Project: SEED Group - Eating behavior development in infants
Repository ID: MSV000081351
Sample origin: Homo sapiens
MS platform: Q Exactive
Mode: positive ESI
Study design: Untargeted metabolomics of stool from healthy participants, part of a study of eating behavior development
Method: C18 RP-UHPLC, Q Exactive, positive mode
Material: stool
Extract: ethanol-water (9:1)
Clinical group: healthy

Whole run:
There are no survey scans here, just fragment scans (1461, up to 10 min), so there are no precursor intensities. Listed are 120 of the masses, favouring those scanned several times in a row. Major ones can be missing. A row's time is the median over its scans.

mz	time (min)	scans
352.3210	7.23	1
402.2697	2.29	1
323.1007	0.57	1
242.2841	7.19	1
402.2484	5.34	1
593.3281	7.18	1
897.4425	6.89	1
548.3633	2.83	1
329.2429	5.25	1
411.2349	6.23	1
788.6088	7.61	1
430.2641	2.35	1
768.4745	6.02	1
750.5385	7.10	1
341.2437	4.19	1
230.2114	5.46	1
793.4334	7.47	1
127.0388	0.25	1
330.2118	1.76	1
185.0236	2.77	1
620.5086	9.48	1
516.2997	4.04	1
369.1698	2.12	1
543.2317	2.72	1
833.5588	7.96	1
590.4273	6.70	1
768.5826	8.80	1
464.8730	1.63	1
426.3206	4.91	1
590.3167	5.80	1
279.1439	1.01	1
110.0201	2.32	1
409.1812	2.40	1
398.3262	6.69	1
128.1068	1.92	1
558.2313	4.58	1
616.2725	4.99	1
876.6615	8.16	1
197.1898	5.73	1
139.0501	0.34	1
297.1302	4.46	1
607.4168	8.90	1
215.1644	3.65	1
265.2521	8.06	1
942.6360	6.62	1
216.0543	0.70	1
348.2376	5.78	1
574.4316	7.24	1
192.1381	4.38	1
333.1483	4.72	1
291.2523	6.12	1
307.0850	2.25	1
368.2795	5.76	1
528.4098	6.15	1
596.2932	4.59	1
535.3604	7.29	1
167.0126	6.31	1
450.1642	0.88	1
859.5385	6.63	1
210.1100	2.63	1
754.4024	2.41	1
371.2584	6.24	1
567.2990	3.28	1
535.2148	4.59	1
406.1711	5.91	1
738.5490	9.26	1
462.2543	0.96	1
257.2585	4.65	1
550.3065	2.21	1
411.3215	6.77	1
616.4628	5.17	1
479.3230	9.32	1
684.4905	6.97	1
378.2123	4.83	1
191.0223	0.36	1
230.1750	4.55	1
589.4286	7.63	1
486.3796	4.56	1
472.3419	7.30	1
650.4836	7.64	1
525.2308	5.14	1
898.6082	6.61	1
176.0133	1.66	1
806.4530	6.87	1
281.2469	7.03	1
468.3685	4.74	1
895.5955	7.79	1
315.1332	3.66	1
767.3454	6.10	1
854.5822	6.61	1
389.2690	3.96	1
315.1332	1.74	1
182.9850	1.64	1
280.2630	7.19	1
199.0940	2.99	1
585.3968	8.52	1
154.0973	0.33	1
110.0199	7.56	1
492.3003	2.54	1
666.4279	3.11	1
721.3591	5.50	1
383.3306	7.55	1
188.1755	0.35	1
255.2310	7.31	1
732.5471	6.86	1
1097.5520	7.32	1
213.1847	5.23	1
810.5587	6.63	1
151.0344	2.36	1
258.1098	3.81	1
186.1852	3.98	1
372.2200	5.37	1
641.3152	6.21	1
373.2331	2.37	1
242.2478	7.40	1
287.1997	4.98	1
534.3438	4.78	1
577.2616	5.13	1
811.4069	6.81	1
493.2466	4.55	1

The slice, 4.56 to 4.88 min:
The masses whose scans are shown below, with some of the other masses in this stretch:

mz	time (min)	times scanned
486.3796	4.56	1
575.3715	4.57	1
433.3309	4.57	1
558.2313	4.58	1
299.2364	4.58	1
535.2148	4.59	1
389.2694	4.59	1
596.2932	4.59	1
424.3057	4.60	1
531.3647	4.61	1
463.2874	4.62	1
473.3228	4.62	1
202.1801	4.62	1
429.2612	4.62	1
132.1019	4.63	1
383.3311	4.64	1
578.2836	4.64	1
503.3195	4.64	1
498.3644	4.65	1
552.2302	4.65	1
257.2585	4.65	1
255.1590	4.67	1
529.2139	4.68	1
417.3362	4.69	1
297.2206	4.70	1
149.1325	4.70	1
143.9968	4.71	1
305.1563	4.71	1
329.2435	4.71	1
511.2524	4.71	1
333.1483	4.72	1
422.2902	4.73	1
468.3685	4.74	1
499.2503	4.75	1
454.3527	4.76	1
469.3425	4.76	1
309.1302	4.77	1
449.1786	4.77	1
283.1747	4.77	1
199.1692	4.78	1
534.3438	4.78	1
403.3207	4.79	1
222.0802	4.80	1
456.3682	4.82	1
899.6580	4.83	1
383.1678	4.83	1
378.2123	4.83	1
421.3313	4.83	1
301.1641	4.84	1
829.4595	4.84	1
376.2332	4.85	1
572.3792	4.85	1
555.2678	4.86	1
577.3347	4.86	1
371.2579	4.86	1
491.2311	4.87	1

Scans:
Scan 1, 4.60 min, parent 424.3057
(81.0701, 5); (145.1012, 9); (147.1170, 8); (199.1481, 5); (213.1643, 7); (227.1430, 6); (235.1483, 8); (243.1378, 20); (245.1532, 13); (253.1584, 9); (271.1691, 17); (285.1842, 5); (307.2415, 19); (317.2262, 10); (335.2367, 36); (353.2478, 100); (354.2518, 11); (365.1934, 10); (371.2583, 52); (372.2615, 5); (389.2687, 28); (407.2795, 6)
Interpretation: [M+NH4]+ of C24H38O5; probably 3-alpha-7-beta-12-keto, CC(CCC(=O)O)C1CCC2C3C(O)CC4CC(O)CCC4(C)C3CC(=O)C12C or a near isomer. Estimated probability 0.82. Likely class: Steroids and steroid derivatives.
Peak formulas, by exact mass: 407.2795 C24H39O5+; 389.2687 C24H37O4+; 371.2583 C24H35O3+; 353.2478 C24H33O2+; 335.2367 C24H31O+; 307.2415 C23H31+; 227.1430 C16H19O+; 213.1643 C16H21+; 199.1481 C15H19+; 147.1170 C11H15+; 145.1012 C11H13+; 81.0701 C6H9+
Structure candidates for C24H38O5 [M+NH4]+, most likely first: 3-alpha-7-beta-12-keto, CC(CCC(=O)O)C1CCC2C3C(O)CC4CC(O)CCC4(C)C3CC(=O)C12C (0.45); CC(CCC(=O)O)C1CCC2C3C(=O)C(O)C4CC(O)CCC4(C)C3CCC12C (0.05); 3alpha,12beta-Dihydroxy-11-oxo-5beta-cholan-24-oic Acid, CC(CCC(=O)O)C1CCC2C3CCC4CC(O)CCC4(C)C3C(=O)C(O)C12C (0.04); CC(CCC(=O)O)C1CCC2C3OC(=O)CC4CC(O)CCC4(C)C3CCC12C (0.03); CC(CCC(=O)O)C1CC(=O)C2C3CCC4CC(O)CCC4(C)C3CC(O)C12C (0.03); something else (0.40)

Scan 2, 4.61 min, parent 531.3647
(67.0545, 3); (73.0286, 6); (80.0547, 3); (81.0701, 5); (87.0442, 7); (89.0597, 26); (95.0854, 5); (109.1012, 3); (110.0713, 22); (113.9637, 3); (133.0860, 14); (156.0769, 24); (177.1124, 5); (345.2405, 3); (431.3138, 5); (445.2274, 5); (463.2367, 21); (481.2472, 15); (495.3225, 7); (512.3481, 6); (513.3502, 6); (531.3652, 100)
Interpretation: By mass alone: 156.0769 C6H10N3O2+, 110.0713 C5H8N3+, 109.1012 C8H13+, 95.0854 C7H11+, 89.0597 C4H9O2+, 87.0442 C4H7O2+, 81.0701 C6H9+, 73.0286 C3H5O2+, 67.0545 C5H7+.

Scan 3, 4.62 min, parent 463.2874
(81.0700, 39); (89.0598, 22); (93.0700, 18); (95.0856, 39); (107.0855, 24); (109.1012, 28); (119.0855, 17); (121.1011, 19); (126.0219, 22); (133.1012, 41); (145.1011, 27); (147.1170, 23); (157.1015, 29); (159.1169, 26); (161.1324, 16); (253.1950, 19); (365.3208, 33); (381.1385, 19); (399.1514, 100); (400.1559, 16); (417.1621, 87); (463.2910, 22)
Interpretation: Ion formula probably C27H43O4S+. Another ion of the same compound would help confirm this. Estimated probability 0.53.
Peak formulas, by exact mass: 463.2910 C27H43O4S+ precursor; 365.3208 C27H41+; 253.1950 C19H25+; 161.1324 C12H17+; 159.1169 C12H15+; 157.1015 C12H13+; 147.1170 C11H15+; 145.1011 C11H13+; 121.1011 C9H13+; 119.0855 C9H11+; 109.1012 C8H13+; 107.0855 C8H11+; 95.0856 C7H11+; 93.0700 C7H9+; 81.0700 C6H9+

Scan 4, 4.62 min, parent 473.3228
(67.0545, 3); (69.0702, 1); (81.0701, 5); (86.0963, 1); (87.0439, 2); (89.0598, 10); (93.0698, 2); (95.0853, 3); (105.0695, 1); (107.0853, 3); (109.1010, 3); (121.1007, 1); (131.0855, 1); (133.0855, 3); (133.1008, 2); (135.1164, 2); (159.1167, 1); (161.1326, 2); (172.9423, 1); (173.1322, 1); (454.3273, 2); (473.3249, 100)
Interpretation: Ion C27H46NaO5+, likely [M+Na]+ of C27H46O5; structure open. Estimated probability 0.92.
Peak formulas, by exact mass: 473.3249 C27H46NaO5+ precursor; 173.1322 C13H17+; 161.1326 C12H17+; 159.1167 C12H15+; 135.1164 C10H15+; 131.0855 C10H11+; 121.1007 C9H13+; 109.1010 C8H13+; 107.0853 C8H11+; 105.0695 C8H9+; 95.0853 C7H11+; 93.0698 C7H9+; 87.0439 C4H7O2+; 81.0701 C6H9+; 69.0702 C5H9+; 67.0545 C5H7+

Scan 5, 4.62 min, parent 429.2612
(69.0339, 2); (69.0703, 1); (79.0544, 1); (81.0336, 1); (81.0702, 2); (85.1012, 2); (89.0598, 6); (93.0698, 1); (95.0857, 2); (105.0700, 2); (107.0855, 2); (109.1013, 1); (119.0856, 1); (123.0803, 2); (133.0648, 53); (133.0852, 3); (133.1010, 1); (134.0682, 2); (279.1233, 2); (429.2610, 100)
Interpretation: Elutes with scan 1, and the two masses fit one molecule, C24H38O5, as [M+NH4]+ there and [M+Na]+ here. That would make the ion C24H38NaO5+.
Peak formulas, by exact mass: 429.2610 C24H38NaO5+ precursor; 133.0648 C9H9O+

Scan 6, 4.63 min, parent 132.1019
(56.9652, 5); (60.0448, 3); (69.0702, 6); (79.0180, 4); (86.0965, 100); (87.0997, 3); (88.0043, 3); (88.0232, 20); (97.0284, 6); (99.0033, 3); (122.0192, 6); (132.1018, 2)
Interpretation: [M+H]+ of C6H13NO2; a weak lead is Leucine, CC(C)CC(N)C(=O)O or something close to it. Estimated probability 0.50. Likely class: Carboxylic acids and derivatives.
Peak formulas, by exact mass: 132.1018 C6H14NO2+ precursor; 86.0965 C5H12N+; 69.0702 C5H9+

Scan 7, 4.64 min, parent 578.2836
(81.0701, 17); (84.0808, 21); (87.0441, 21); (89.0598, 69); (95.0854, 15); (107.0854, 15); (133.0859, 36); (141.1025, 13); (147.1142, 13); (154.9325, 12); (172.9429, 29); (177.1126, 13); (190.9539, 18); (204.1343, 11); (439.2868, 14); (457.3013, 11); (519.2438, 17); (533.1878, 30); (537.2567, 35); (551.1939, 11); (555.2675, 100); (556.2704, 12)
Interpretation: Ion formula probably C26H44NO13+. A better scan would help confirm this. Estimated probability 0.67.
Peak formulas, by exact mass: 537.2567 C24H41O13+; 519.2438 C24H39O12+; 177.1126 C8H17O4+; 107.0854 C8H11+; 95.0854 C7H11+; 89.0598 C4H9O2+; 87.0441 C4H7O2+; 81.0701 C6H9+

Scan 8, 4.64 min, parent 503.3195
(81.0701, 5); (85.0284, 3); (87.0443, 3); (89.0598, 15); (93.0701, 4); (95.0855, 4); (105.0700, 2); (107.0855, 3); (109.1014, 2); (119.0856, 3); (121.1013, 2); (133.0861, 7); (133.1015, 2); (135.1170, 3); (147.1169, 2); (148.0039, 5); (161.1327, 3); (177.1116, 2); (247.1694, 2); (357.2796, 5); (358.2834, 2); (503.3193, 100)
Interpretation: Tentative formulas, best first: C26H47O9+, score 0.36. By mass alone: 161.1327 C12H17+, 147.1169 C11H15+, 135.1170 C10H15+, 121.1013 C9H13+, 119.0856 C9H11+, 109.1014 C8H13+, 107.0855 C8H11+, 105.0700 C8H9+, 95.0855 C7H11+, 93.0701 C7H9+, 89.0598 C4H9O2+, 87.0443 C4H7O2+, 85.0284 C4H5O2+, 81.0701 C6H9+.

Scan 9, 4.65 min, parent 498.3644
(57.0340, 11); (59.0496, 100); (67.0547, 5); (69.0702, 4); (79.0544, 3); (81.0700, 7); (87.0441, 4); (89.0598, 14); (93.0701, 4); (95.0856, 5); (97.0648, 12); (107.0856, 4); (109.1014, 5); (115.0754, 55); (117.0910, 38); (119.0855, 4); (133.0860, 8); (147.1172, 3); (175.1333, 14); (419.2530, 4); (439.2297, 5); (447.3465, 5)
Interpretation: Ion C24H52NO9+, likely [M+NH4]+ of C24H48O9; structure open. Estimated probability 0.84. Likely class: Organooxygen compounds.
Peak formulas, by exact mass: 175.1333 C9H19O3+; 117.0910 C6H13O2+; 115.0754 C6H11O2+; 109.1014 C8H13+; 97.0648 C6H9O+; 95.0856 C7H11+; 93.0701 C7H9+; 89.0598 C4H9O2+; 87.0441 C4H7O2+; 81.0700 C6H9+; 67.0547 C5H7+; 59.0496 C3H7O+; 57.0340 C3H5O+

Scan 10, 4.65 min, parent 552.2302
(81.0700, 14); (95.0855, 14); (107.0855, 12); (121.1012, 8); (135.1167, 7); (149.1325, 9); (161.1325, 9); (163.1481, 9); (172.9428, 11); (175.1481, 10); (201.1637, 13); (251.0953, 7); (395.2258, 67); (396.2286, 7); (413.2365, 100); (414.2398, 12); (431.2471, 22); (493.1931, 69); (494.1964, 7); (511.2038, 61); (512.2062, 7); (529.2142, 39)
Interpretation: By mass alone: 163.1481 C12H19+, 161.1325 C12H17+, 149.1325 C11H17+, 135.1167 C10H15+, 121.1012 C9H13+, 107.0855 C8H11+, 95.0855 C7H11+, 81.0700 C6H9+.

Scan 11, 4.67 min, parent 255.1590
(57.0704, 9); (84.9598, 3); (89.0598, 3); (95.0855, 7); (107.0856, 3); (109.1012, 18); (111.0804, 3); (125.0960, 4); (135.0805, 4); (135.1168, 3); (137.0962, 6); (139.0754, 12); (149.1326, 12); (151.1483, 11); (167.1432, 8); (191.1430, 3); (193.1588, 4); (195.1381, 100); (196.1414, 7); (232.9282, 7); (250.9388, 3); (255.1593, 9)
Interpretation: Ion C14H23O4+, likely [M+H]+ of C14H22O4; structure open. Estimated probability 0.90.
Peak formulas, by exact mass: 255.1593 C14H23O4+ precursor; 195.1381 C12H19O2+; 167.1432 C11H19O+; 151.1483 C11H19+; 149.1326 C11H17+; 139.0754 C8H11O2+; 137.0962 C9H13O+; 125.0960 C8H13O+; 109.1012 C8H13+; 95.0855 C7H11+; 57.0704 C4H9+

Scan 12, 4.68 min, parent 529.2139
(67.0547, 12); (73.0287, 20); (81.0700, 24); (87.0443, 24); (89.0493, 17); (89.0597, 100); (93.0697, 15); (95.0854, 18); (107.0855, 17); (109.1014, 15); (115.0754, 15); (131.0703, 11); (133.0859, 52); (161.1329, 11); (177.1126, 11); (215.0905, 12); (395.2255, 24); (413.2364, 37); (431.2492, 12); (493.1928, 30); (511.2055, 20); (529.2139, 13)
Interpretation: Tentative formulas, best first: C23H37N4O6S2+, score 0.10. Mass differences fit H2O to 511.2055, 2 H2O to 493.1928. By mass alone: 161.1329 C12H17+, 131.0703 C6H11O3+, 115.0754 C6H11O2+, 109.1014 C8H13+, 107.0855 C8H11+, 95.0854 C7H11+, 93.0697 C7H9+, 89.0597 C4H9O2+, 87.0443 C4H7O2+, 81.0700 C6H9+, 73.0287 C3H5O2+, 67.0547 C5H7+.

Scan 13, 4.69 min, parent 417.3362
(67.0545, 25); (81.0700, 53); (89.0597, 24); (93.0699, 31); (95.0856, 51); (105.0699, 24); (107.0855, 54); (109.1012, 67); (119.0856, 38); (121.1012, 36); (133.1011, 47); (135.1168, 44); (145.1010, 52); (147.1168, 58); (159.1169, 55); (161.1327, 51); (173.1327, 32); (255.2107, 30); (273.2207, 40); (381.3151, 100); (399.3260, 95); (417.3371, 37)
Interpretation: Ion C27H45O3+, likely [M+H-2H2O]+ of C27H48O5; structure open. Estimated probability 0.88. Likely class: Steroids and steroid derivatives.
Peak formulas, by exact mass: 417.3371 C27H45O3+ precursor; 399.3260 C27H43O2+; 381.3151 C27H41O+; 273.2207 C19H29O+; 255.2107 C19H27+; 173.1327 C13H17+; 161.1327 C12H17+; 159.1169 C12H15+; 147.1168 C11H15+; 145.1010 C11H13+; 135.1168 C10H15+; 121.1012 C9H13+; 119.0856 C9H11+; 109.1012 C8H13+; 107.0855 C8H11+; 105.0699 C8H9+; 95.0856 C7H11+; 93.0699 C7H9+; 81.0700 C6H9+; 67.0545 C5H7+
Structure candidates for C27H48O5 [M+H-2H2O]+, most likely first: CC(CO)CC(O)CC(C)C1CCC2C3C(O)CC4CC(O)CCC4(C)C3CC(O)C12C (0.06); Latimerol, CC(CCCC(CO)CO)C1CCC2C3C(O)CC4CC(O)CCC4(C)C3CC(O)C12C (0.05); 5beta-Bufol, CC(CCCC(C)(O)CO)C1CCC2C3C(O)CC4CC(O)CCC4(C)C3CC(O)C12C (0.04); something else (0.85)

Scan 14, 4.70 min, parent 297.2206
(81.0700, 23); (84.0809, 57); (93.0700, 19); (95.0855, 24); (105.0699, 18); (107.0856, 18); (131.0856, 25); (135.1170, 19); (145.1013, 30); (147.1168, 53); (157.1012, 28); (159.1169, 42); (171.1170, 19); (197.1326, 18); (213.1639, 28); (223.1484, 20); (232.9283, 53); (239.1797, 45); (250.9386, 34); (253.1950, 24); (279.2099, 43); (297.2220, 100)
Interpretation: Mass differences fit H2O to 279.2099. By mass alone: 171.1170 C13H15+, 159.1169 C12H15+, 157.1012 C12H13+, 147.1168 C11H15+, 145.1013 C11H13+, 135.1170 C10H15+, 131.0856 C10H11+, 107.0856 C8H11+, 105.0699 C8H9+, 95.0855 C7H11+, 93.0700 C7H9+, 84.0809 C5H10N+, 81.0700 C6H9+.

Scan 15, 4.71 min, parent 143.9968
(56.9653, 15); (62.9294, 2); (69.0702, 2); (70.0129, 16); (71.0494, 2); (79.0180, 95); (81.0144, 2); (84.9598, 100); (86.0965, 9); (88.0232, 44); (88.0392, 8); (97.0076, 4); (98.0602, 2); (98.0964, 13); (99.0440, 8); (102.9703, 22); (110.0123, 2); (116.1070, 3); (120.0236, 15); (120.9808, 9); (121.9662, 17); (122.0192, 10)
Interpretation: By mass alone: 79.0180 C5H3O+.

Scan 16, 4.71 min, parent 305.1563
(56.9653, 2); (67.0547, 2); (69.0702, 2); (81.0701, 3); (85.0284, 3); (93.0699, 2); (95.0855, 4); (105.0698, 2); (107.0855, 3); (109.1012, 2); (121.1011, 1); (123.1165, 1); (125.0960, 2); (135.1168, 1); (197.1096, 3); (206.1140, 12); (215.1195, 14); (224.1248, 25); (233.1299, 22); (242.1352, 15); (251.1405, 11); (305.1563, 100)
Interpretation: Ion formula C12H26NaO7+; adduct and structure open. Another ion of the same compound would help confirm this.

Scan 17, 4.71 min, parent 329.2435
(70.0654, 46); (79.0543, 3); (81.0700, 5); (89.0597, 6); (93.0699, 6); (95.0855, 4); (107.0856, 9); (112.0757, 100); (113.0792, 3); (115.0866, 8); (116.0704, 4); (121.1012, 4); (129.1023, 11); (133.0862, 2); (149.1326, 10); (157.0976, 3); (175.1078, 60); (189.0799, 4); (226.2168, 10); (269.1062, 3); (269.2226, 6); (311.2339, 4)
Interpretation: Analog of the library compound (CCCCCCCCCCCCCCCC(=O)NCCCC(NC(C)=O)C(=O)O); mass difference -84.0939, -C6H12. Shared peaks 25, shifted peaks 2. Likely C17H32N2O4, observed as [M+H]+. Suggests C6H12 fewer (shorter chain). The formula is firmer than the structure.
Peak formulas, by exact mass: 311.2339 C17H31N2O3+; 269.2226 C15H29N2O2+; 175.1078 C7H15N2O3+; 157.0976 C7H13N2O2+; 149.1326 C11H17+; 129.1023 C6H13N2O+; 121.1012 C9H13+; 116.0704 C5H10NO2+; 115.0866 C5H11N2O+; 112.0757 C6H10NO+; 107.0856 C8H11+; 95.0855 C7H11+; 93.0699 C7H9+; 81.0700 C6H9+; 70.0654 C4H8N+

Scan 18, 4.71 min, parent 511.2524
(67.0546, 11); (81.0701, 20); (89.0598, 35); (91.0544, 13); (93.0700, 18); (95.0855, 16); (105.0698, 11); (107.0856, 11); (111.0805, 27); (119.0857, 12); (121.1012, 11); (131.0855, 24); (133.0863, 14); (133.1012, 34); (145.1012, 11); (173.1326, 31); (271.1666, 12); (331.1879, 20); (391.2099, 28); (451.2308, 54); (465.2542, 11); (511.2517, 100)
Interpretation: Ion C24H40NaO10+, likely [M+Na]+ of C24H40O10; structure open. A better scan would help confirm this. Estimated probability 0.80.
Peak formulas, by exact mass: 511.2517 C24H40NaO10+ precursor; 451.2308 C22H36NaO8+; 331.1879 C18H28NaO4+; 271.1666 C16H24NaO2+; 173.1326 C13H17+; 145.1012 C11H13+; 131.0855 C10H11+; 121.1012 C9H13+; 119.0857 C9H11+; 111.0805 C7H11O+; 107.0856 C8H11+; 105.0698 C8H9+; 95.0855 C7H11+; 93.0700 C7H9+; 91.0544 C7H7+; 89.0598 C4H9O2+; 81.0701 C6H9+; 67.0546 C5H7+

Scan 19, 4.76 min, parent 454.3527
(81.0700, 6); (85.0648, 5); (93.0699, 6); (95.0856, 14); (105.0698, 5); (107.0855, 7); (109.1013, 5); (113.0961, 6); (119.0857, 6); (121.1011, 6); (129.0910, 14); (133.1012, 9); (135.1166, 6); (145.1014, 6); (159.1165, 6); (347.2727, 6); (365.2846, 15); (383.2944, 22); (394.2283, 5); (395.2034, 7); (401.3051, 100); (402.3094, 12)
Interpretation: Level 3: related to the [M+NH4]+ ion of ChenoDeoxyCholic acid, CC(CCC(=O)O)C1CCC2C3C(O)CC4CC(O)CCC4(C)C3CCC12C, with +C2H4O (+44.0262 Da). (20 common, 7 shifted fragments) So [M+NH4]+ of C26H44O5. The scaffold is a hypothesis.
Peak formulas, by exact mass: 401.3051 C26H41O3+; 383.2944 C26H39O2+; 365.2846 C26H37O+; 159.1165 C12H15+; 145.1014 C11H13+; 135.1166 C10H15+; 121.1011 C9H13+; 119.0857 C9H11+; 113.0961 C7H13O+; 109.1013 C8H13+; 107.0855 C8H11+; 105.0698 C8H9+; 95.0856 C7H11+; 93.0699 C7H9+; 81.0700 C6H9+

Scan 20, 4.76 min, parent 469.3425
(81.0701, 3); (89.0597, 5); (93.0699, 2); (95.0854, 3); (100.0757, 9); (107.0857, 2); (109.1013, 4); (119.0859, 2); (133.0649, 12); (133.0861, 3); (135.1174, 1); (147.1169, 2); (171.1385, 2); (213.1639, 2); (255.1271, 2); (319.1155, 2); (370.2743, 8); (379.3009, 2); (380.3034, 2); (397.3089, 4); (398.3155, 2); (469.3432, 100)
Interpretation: Ion formula probably C29H45N2O3+. Estimated probability 0.80.
Peak formulas, by exact mass: 469.3432 C29H45N2O3+ precursor; 397.3089 C27H41O2+; 380.3034 C22H40N2O3+•; 379.3009 C27H39O+; 370.2743 C24H36NO2+; 213.1639 C16H21+; 171.1385 C10H19O2+; 147.1169 C11H15+; 135.1174 C10H15+; 133.0649 C9H9O+; 119.0859 C9H11+; 109.1013 C8H13+; 107.0857 C8H11+; 100.0757 C5H10NO+; 95.0854 C7H11+; 93.0699 C7H9+; 81.0701 C6H9+

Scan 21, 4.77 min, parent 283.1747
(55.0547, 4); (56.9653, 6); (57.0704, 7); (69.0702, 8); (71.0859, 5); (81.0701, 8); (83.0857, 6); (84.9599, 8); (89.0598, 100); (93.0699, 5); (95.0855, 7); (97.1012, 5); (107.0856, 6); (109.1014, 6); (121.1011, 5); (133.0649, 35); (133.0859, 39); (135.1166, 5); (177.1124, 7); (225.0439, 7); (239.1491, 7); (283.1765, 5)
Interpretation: [M+H]+ of C12H26O7, probably Hexaethylene glycol, OCCOCCOCCOCCOCCOCCO. Estimated probability 0.82.
Peak formulas, by exact mass: 283.1765 C12H27O7+ precursor; 239.1491 C10H23O6+; 177.1124 C8H17O4+ (piece *CCOCCOCCOCCO); 135.1166 C10H15+; 133.0649 C9H9O+; 121.1011 C9H13+; 109.1014 C8H13+; 107.0856 C8H11+; 97.1012 C7H13+; 95.0855 C7H11+; 93.0699 C7H9+; 89.0598 C4H9O2+ (piece *CCOCCO); 83.0857 C6H11+; 81.0701 C6H9+; 71.0859 C5H11+; 69.0702 C5H9+; 57.0704 C4H9+
Structure candidates for C12H26O7 [M+H]+, most likely first: Hexaethylene glycol, OCCOCCOCCOCCOCCOCCO (0.82); something else (0.18)

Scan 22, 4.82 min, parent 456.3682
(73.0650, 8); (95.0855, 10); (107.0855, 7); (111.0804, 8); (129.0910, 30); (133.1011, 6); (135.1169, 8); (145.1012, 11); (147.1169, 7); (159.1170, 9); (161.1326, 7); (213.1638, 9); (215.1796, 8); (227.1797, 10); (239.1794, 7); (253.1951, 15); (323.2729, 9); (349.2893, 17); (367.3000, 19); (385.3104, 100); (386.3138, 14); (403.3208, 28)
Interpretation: [M+NH4]+ of C26H46O5; a weak lead is CC(O)C(O)CCC(C)C1CCC2C3C(O)CC4CC(O)CCC4(C)C3CC(O)C12C or something close to it. Estimated probability 0.52.
Peak formulas, by exact mass: 403.3208 C26H43O3+; 385.3104 C26H41O2+; 367.3000 C26H39O+; 323.2729 C24H35+; 239.1794 C18H23+; 227.1797 C17H23+; 215.1796 C16H23+; 213.1638 C16H21+; 161.1326 C12H17+; 159.1170 C12H15+; 147.1169 C11H15+; 145.1012 C11H13+; 135.1169 C10H15+; 129.0910 C7H13O2+; 111.0804 C7H11O+; 107.0855 C8H11+; 95.0855 C7H11+; 73.0650 C4H9O+
Structure candidates for C26H46O5 [M+NH4]+, most likely first: CC(O)C(O)CCC(C)C1CCC2C3C(O)CC4CC(O)CCC4(C)C3CC(O)C12C (0.22); CC(CCC(O)CCO)C1CCC2C3C(O)CC4CC(O)CCC4(C)C3CC(O)C12C (0.13); something else (0.65)

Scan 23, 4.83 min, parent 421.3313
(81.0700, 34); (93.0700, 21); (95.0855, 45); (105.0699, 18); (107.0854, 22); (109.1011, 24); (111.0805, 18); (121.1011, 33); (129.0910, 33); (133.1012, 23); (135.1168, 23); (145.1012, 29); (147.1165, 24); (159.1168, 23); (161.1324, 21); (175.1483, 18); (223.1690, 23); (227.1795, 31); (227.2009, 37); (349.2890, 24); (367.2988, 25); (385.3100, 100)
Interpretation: Appears at about the same time as scan 22, and together they fit one molecule, C26H46O5, as [M+NH4]+ there and [M+H-H2O]+ here. The ion is then C26H45O4+.
Peak formulas, by exact mass: 385.3100 C26H41O2+; 367.2988 C26H39O+; 349.2890 C26H37+; 227.1795 C17H23+; 175.1483 C13H19+; 161.1324 C12H17+; 159.1168 C12H15+; 147.1165 C11H15+; 145.1012 C11H13+; 135.1168 C10H15+; 121.1011 C9H13+; 111.0805 C7H11O+; 109.1011 C8H13+; 107.0854 C8H11+; 105.0699 C8H9+; 95.0855 C7H11+; 93.0700 C7H9+; 81.0700 C6H9+

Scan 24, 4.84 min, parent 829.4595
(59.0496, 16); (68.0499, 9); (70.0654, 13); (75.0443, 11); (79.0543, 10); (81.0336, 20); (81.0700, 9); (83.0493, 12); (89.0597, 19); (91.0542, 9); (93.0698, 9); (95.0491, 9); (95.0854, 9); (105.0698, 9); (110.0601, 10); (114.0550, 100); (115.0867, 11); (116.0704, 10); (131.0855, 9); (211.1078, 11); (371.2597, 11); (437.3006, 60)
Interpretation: By mass alone: 131.0855 C10H11+, 116.0704 C5H10NO2+, 115.0867 C5H11N2O+, 114.0550 C5H8NO2+, 110.0601 C6H8NO+, 105.0698 C8H9+, 95.0854 C7H11+, 95.0491 C6H7O+, 93.0698 C7H9+, 91.0542 C7H7+, 89.0597 C4H9O2+, 83.0493 C5H7O+, 81.0700 C6H9+, 81.0336 C5H5O+, 79.0543 C6H7+, 75.0443 C3H7O2+, 70.0654 C4H8N+, 68.0499 C4H6N+, 59.0496 C3H7O+.

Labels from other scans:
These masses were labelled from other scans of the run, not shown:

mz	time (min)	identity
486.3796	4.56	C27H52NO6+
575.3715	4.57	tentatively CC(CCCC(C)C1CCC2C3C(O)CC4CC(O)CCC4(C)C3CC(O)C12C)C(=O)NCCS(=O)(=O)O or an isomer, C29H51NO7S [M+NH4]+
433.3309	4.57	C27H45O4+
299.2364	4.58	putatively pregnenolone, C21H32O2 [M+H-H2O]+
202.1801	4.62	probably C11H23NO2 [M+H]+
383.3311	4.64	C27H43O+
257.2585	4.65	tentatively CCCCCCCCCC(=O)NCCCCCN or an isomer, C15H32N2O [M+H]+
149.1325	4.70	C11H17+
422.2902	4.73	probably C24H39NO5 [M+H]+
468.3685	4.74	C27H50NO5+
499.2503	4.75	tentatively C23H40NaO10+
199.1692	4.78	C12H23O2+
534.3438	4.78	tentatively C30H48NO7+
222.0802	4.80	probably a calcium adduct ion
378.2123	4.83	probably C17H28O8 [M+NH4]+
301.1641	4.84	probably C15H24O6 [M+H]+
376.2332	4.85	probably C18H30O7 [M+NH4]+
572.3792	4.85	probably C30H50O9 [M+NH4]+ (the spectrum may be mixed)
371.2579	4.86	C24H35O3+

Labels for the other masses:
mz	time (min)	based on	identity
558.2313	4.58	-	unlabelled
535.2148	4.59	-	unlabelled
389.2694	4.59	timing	probably [M+H-H2O]+ of the molecule that gives 424.3057 (likely 3-alpha-7-beta-12-keto or an isomer)
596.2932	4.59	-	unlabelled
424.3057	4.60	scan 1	likely 3-alpha-7-beta-12-keto or an isomer, C24H38O5 [M+NH4]+
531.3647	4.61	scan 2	unlabelled
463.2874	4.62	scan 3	tentatively C27H43O4S+
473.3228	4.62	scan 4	probably C27H46O5 [M+Na]+
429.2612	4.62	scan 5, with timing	probably [M+Na]+ of the molecule that gives 424.3057 (likely 3-alpha-7-beta-12-keto or an isomer)
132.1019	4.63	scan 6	tentatively Leucine or an isomer, C6H13NO2 [M+H]+
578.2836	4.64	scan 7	tentatively C26H44NO13+
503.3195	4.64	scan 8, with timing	probably [M+Na]+ of the molecule that gives 498.3644 (C24H48O9)
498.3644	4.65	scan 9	probably C24H48O9 [M+NH4]+
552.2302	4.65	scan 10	unlabelled
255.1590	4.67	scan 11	probably C14H22O4 [M+H]+
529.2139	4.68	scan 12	unlabelled
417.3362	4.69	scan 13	probably C27H48O5 [M+H-2H2O]+
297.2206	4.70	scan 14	unlabelled
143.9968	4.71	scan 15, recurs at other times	unlabelled (perhaps background, or a peak's tail)
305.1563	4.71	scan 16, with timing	probably [M+Na]+ of the molecule that gives 283.1747 (likely Hexaethylene glycol), usually a lab contaminant
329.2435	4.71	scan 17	probably C17H32N2O4 [M+H]+
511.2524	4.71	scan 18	probably C24H40O10 [M+Na]+
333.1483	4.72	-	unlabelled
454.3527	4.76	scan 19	probably C26H44O5 [M+NH4]+
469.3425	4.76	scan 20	tentatively C29H45N2O3+
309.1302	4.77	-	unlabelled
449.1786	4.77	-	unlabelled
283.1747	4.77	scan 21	likely Hexaethylene glycol, C12H26O7 [M+H]+, usually a lab contaminant
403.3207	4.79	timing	probably [M+H-2H2O]+ of the molecule that gives 456.3682 (C26H46O5)
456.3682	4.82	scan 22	tentatively CC(O)C(O)CCC(C)C1CCC2C3C(O)CC4CC(O)CCC4(C)C3CC(O)C12C or an isomer, C26H46O5 [M+NH4]+
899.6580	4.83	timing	probably [2M+Na]+ of the molecule that gives 456.3682 (C26H46O5)
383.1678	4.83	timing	probably [M+Na]+ of the molecule that gives 378.2123 (C17H28O8)
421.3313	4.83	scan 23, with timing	probably [M+H-H2O]+ of the molecule that gives 456.3682 (C26H46O5)
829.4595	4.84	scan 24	unlabelled
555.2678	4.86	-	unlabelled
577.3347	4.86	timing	probably [M+Na]+ of the molecule that gives 572.3792 (C30H50O9)
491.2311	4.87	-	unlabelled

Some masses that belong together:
- At 4.60 min, 3 masses probably come from one molecule, likely 3-alpha-7-beta-12-keto or an isomer (C24H38O5): 424.3057 [M+NH4]+, 429.2612 [M+Na]+ and 389.2694 [M+H-H2O]+.
- At 4.65 min, 2 masses probably come from one molecule, C24H48O9: 498.3644 [M+NH4]+ and 503.3195 [M+Na]+.
- At 4.77 min, 2 masses probably come from one molecule, likely Hexaethylene glycol (C12H26O7), usually a lab contaminant: 283.1747 [M+H]+ and 305.1563 [M+Na]+.
- At 4.82 min, 4 masses probably come from one molecule, tentatively CC(O)C(O)CCC(C)C1CCC2C3C(O)CC4CC(O)CCC4(C)C3CC(O)C12C or an isomer (C26H46O5): 456.3682 [M+NH4]+, 421.3313 [M+H-H2O]+, 403.3207 [M+H-2H2O]+ and 899.6580 [2M+Na]+.
- At 4.83 min, 2 masses probably come from one molecule, C17H28O8: 378.2123 [M+NH4]+ and 383.1678 [M+Na]+.
- At 4.85 min, 2 masses probably come from one molecule, C30H50O9: 572.3792 [M+NH4]+ and 577.3347 [M+Na]+.